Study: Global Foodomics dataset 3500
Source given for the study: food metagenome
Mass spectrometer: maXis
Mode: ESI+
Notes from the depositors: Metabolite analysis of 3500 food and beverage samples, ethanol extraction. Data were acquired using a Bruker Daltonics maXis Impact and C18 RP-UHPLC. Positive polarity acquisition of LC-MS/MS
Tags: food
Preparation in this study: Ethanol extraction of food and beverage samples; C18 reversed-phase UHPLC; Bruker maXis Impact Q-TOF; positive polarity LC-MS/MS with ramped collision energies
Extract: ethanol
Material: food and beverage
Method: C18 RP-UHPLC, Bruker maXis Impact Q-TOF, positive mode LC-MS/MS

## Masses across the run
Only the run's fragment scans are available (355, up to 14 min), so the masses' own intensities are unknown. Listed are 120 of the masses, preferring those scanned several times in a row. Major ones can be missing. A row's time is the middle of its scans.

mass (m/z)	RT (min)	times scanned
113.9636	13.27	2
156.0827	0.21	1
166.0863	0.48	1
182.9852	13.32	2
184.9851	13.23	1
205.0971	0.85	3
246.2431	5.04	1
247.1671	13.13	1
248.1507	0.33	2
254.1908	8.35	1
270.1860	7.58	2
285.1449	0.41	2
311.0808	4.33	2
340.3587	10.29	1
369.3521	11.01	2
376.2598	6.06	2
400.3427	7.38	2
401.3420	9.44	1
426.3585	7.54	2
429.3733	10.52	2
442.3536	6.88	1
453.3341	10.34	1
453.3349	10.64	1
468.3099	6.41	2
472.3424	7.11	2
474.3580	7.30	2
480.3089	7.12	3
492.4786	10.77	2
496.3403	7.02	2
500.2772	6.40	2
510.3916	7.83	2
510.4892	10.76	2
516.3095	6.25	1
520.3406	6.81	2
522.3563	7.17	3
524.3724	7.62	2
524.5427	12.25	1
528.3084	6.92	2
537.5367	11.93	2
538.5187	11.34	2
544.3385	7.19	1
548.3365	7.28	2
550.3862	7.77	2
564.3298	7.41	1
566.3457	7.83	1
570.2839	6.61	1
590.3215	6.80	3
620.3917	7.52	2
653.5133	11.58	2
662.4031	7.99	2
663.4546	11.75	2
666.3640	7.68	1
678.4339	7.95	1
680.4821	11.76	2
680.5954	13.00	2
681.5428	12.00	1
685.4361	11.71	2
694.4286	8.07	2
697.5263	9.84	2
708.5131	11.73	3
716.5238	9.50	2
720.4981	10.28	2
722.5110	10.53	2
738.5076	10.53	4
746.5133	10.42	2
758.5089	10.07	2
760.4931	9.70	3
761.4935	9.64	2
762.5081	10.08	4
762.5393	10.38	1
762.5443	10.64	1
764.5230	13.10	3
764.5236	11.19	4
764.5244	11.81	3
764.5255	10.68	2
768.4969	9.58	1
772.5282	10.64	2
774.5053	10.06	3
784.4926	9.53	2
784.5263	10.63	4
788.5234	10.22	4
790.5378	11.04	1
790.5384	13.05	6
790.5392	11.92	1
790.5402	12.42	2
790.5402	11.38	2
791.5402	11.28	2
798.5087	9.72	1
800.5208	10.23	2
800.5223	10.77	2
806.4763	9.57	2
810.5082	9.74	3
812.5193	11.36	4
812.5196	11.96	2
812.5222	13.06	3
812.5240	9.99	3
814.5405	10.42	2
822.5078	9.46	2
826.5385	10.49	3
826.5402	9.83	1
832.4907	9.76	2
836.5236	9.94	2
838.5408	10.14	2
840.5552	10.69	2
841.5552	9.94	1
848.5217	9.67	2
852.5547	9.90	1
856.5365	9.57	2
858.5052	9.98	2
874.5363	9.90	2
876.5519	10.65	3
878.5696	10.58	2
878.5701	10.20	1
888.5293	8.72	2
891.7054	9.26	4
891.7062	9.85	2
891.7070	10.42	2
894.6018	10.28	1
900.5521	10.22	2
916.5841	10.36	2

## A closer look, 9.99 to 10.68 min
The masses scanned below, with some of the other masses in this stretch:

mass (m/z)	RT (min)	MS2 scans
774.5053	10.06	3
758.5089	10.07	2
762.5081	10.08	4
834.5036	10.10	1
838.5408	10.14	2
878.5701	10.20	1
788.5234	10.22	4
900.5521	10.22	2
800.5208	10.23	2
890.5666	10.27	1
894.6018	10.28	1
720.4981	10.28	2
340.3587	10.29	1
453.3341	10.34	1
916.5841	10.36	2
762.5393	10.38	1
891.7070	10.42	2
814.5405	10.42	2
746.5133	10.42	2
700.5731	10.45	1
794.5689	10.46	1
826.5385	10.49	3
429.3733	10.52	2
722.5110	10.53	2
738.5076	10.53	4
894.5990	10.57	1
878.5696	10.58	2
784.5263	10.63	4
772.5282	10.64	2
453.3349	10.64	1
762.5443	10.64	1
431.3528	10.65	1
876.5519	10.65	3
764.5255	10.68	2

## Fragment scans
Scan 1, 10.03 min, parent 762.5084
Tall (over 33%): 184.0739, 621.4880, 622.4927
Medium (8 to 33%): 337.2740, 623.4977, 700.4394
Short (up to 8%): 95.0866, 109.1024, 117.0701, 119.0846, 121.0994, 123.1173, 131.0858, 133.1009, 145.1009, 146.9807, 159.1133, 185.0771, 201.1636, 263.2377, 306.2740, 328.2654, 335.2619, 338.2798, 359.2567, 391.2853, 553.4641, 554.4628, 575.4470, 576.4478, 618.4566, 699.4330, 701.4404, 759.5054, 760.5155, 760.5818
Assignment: Composition C43H73NO8P+; not identified further.

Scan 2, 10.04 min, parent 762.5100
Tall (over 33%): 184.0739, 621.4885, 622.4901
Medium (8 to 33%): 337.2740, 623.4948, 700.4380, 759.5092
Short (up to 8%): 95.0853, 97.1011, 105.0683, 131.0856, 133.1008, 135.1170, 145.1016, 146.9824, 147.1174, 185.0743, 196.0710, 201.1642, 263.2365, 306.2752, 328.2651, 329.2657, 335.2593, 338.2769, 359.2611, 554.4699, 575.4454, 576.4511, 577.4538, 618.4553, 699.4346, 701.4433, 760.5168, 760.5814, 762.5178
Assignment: Composition C43H73NO8P+; not identified further. Likely class: Glycerophospholipids.

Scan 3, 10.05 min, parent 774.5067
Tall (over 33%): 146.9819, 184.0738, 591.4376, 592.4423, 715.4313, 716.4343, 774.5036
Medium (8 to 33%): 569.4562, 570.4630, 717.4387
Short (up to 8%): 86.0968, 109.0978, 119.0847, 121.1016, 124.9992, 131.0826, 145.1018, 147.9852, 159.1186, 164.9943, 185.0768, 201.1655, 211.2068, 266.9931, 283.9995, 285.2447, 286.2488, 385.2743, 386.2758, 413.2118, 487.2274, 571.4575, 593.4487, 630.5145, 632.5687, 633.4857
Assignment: Composition C42H74NNaO8P+; not identified further.

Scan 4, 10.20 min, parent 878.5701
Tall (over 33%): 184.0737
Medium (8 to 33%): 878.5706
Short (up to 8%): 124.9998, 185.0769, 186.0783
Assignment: Probably PC 44:12, C52H80NO8P, as [M+H]+.

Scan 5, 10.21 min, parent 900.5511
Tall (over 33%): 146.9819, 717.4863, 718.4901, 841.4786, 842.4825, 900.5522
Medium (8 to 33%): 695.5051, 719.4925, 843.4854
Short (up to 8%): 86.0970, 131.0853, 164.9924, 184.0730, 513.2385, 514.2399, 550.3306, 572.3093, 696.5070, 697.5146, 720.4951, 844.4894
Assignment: Appears at about the same time as scan 4, and the two masses fit one molecule, C52H80NO8P, as [M+H]+ there and [M+Na]+ here. Mass differences fit C3H9N to 841.4786. Probably PC 44:12, C52H80NO8P, as [M+Na]+.

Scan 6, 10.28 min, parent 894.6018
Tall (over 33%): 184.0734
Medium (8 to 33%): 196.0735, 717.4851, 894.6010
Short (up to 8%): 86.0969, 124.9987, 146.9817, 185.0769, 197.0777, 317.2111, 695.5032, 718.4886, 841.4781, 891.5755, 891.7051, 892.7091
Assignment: Best ion formula, uncertain: C53H85NO8P+.

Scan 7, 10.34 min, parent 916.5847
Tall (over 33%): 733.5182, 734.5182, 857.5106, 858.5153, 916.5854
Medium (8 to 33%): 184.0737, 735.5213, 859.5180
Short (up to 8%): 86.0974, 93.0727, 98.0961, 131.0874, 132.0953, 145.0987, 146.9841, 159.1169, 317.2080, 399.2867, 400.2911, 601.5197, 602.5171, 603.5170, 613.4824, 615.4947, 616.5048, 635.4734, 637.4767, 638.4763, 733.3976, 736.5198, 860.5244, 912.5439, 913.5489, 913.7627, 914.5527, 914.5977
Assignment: Mass differences fit C3H9N to 857.5106. Likely formula C53H84NO8P ([M+Na]+, ion C53H84NNaO8P+). Likely class: Glycerophospholipids.

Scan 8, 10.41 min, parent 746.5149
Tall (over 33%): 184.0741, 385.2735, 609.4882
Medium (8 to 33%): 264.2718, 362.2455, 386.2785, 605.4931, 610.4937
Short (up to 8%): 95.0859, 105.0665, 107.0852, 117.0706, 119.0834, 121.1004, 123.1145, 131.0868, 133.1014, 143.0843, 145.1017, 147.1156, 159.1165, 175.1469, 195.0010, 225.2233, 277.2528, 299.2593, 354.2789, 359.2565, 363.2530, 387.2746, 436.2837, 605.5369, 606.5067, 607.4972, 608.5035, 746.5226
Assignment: Mass differences fit C2H8NO4P to 605.4931. Best ion formula, uncertain: C43H73NO7P+.

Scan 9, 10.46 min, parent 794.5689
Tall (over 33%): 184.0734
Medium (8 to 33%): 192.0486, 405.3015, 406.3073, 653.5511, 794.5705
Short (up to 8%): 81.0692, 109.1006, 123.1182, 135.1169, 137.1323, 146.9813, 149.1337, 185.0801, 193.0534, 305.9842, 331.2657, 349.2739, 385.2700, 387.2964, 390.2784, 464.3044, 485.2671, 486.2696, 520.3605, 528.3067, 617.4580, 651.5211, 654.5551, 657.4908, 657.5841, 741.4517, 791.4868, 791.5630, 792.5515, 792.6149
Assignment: Best ion formula, uncertain: C45H81NO8P+.

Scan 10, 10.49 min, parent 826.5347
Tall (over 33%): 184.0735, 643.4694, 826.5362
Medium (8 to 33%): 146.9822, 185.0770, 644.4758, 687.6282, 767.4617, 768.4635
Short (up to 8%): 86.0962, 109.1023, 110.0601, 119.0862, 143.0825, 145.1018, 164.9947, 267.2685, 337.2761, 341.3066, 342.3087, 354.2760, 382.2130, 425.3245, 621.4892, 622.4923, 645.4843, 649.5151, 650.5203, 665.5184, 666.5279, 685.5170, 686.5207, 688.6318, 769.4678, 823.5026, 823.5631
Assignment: Mass differences fit C3H9N to 767.4617. Best ion formula, uncertain: C46H78NNaO8P+. Likely class: Glycerophospholipids. This ion alone may not settle the call.

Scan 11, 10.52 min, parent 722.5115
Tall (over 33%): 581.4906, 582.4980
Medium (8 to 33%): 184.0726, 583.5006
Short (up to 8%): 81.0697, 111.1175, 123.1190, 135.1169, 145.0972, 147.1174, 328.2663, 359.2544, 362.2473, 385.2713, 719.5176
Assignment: Mass differences fit C2H8NO4P to 581.4906. Composition C41H73NO7P+; not identified further.

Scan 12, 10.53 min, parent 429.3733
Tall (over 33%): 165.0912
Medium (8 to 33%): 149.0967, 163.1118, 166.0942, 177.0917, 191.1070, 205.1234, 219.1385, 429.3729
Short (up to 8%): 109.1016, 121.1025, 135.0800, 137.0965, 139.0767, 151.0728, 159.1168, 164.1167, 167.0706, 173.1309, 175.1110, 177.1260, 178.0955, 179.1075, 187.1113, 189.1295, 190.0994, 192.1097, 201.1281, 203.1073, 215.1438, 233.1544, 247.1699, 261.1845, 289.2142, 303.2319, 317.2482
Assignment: Likely formula C29H48O2 ([M+H]+, ion C29H49O2+).

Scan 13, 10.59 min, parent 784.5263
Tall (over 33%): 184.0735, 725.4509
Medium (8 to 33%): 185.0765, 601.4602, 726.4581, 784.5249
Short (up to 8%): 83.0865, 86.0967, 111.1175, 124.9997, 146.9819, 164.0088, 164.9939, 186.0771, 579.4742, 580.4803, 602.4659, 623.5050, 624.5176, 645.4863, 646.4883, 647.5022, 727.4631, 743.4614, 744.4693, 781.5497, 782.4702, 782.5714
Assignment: Mass differences fit C3H9N to 725.4509. Best ion formula, uncertain: C44H76NNaO7P+.

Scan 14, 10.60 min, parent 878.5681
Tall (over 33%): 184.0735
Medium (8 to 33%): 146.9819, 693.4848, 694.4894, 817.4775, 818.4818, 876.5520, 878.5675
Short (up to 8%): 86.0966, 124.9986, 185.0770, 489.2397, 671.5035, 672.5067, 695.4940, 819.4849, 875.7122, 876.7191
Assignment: [M+H]+ of PC 44:12, C52H80NO8P.

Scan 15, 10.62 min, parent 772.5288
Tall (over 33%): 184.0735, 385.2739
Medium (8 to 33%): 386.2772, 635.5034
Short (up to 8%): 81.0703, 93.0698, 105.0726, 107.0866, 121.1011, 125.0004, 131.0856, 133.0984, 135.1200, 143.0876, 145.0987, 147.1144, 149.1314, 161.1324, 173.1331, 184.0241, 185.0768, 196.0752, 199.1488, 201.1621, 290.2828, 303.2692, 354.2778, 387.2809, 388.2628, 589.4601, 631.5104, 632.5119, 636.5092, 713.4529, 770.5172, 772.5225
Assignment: Composition C45H75NO7P+; not identified further.

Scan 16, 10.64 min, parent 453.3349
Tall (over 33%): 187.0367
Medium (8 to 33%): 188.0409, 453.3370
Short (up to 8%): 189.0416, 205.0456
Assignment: Best ion formula, uncertain: C28H46NaO3+.
Structure candidates for C28H46O3 [M+Na]+, most likely first:
- Cc1c(O)cc2c(c1C=O)OC(C)(CCCC(C)CCCC(C)CCCC(C)C)CC2 0.11
- Cc1cc(O)c(C=O)c2c1OC(C)(CCCC(C)CCCC(C)CCCC(C)C)CC2 0.10
- CC(=O)c1c(O)ccc2c1OC(C)(CCCC(C)CCCC(C)CCCC(C)C)CC2 0.06
- CC(=O)c1cc2c(cc1O)OC(C)(CCCC(C)CCCC(C)CCCC(C)C)CC2 0.04
- other 0.69

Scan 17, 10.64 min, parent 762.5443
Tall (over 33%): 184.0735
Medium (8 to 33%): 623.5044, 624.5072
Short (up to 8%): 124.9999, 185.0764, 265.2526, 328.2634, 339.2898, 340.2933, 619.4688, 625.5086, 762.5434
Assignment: Level 3: PC O-36:7 | C44H76NO7P | [M+H]+.

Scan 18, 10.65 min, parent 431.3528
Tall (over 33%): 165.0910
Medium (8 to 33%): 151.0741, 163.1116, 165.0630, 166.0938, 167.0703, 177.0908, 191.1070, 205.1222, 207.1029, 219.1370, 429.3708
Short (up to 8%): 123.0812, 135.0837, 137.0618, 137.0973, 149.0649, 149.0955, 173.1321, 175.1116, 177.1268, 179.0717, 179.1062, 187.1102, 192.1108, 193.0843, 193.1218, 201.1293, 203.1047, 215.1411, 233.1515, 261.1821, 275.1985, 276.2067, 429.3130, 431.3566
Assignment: Best ion formula, uncertain: C28H47O3+. A better scan would help confirm this.
Structure candidates for C28H46O3 [M+H]+, most likely first:
- CC1=C(C)C2=C(CCC(C)(CCCC(C)CCCC(C)CCCC(C)C)O2)C(=O)C1=O 0.07
- CC(=CCC1=C(O)C(C)=C(C)C(=O)C1=O)CCCC(C)CCCC(C)CCCC(C)C 0.04
- Cc1c(O)cc2c(c1C)OC(C)(CCCC(C)CCCC(C)CCCC(C)C)CC2=O 0.03
- other 0.86

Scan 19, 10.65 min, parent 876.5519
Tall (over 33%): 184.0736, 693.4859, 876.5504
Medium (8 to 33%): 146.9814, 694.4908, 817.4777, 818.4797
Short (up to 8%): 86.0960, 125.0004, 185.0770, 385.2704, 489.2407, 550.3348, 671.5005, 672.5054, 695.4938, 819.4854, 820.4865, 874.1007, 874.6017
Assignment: Composition C50H80NNaO8P+; not identified further. Likely class: Glycerophospholipids.

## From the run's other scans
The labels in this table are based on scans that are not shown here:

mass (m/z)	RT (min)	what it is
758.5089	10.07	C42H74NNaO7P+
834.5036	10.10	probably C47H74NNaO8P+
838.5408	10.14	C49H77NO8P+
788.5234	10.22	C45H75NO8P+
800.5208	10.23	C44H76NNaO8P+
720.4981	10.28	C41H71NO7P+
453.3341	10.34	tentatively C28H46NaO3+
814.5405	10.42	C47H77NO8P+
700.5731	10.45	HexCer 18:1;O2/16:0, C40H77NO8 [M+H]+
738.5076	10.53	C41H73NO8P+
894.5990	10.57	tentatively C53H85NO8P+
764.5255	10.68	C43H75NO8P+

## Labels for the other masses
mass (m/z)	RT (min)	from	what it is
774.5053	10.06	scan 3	C42H74NNaO8P+
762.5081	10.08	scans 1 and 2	C43H73NO8P+
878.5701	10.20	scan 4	likely PC 44:12, C52H80NO8P [M+H]+
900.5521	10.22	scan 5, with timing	probably [M+Na]+ of the molecule that gives 878.5701 (likely PC 44:12)
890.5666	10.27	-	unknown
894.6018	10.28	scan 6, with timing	probably [M+H]+ of the molecule that gives 916.5841 (C53H84NO8P)
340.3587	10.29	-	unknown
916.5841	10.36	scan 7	probably C53H84NO8P [M+Na]+
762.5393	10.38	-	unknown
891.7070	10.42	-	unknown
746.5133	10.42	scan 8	tentatively C43H73NO7P+
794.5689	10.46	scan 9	tentatively C45H81NO8P+
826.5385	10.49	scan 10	tentatively C46H78NNaO8P+
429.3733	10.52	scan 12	probably C29H48O2 [M+H]+
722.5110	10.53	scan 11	probably C41H73NO7P+
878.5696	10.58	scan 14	PC 44:12, C52H80NO8P [M+H]+
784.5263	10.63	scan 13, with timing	probably [M+Na]+ of the molecule that gives 762.5443 (PC O-36:7)
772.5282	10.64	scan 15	C45H75NO7P+
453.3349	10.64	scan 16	tentatively C28H46NaO3+
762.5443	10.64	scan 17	PC O-36:7, C44H76NO7P [M+H]+
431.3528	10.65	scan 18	tentatively C28H47O3+
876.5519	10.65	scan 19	C50H80NNaO8P+

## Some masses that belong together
- At 10.20 min, 2 masses probably come from one molecule, likely PC 44:12 (C52H80NO8P): 878.5701 [M+H]+ and 900.5521 [M+Na]+.
- At 10.36 min, 2 masses probably come from one molecule, C53H84NO8P: 916.5841 [M+Na]+ and 894.6018 [M+H]+.
- At 10.64 min, 2 masses probably come from one molecule, PC O-36:7 (C44H76NO7P): 762.5443 [M+H]+ and 784.5263 [M+Na]+.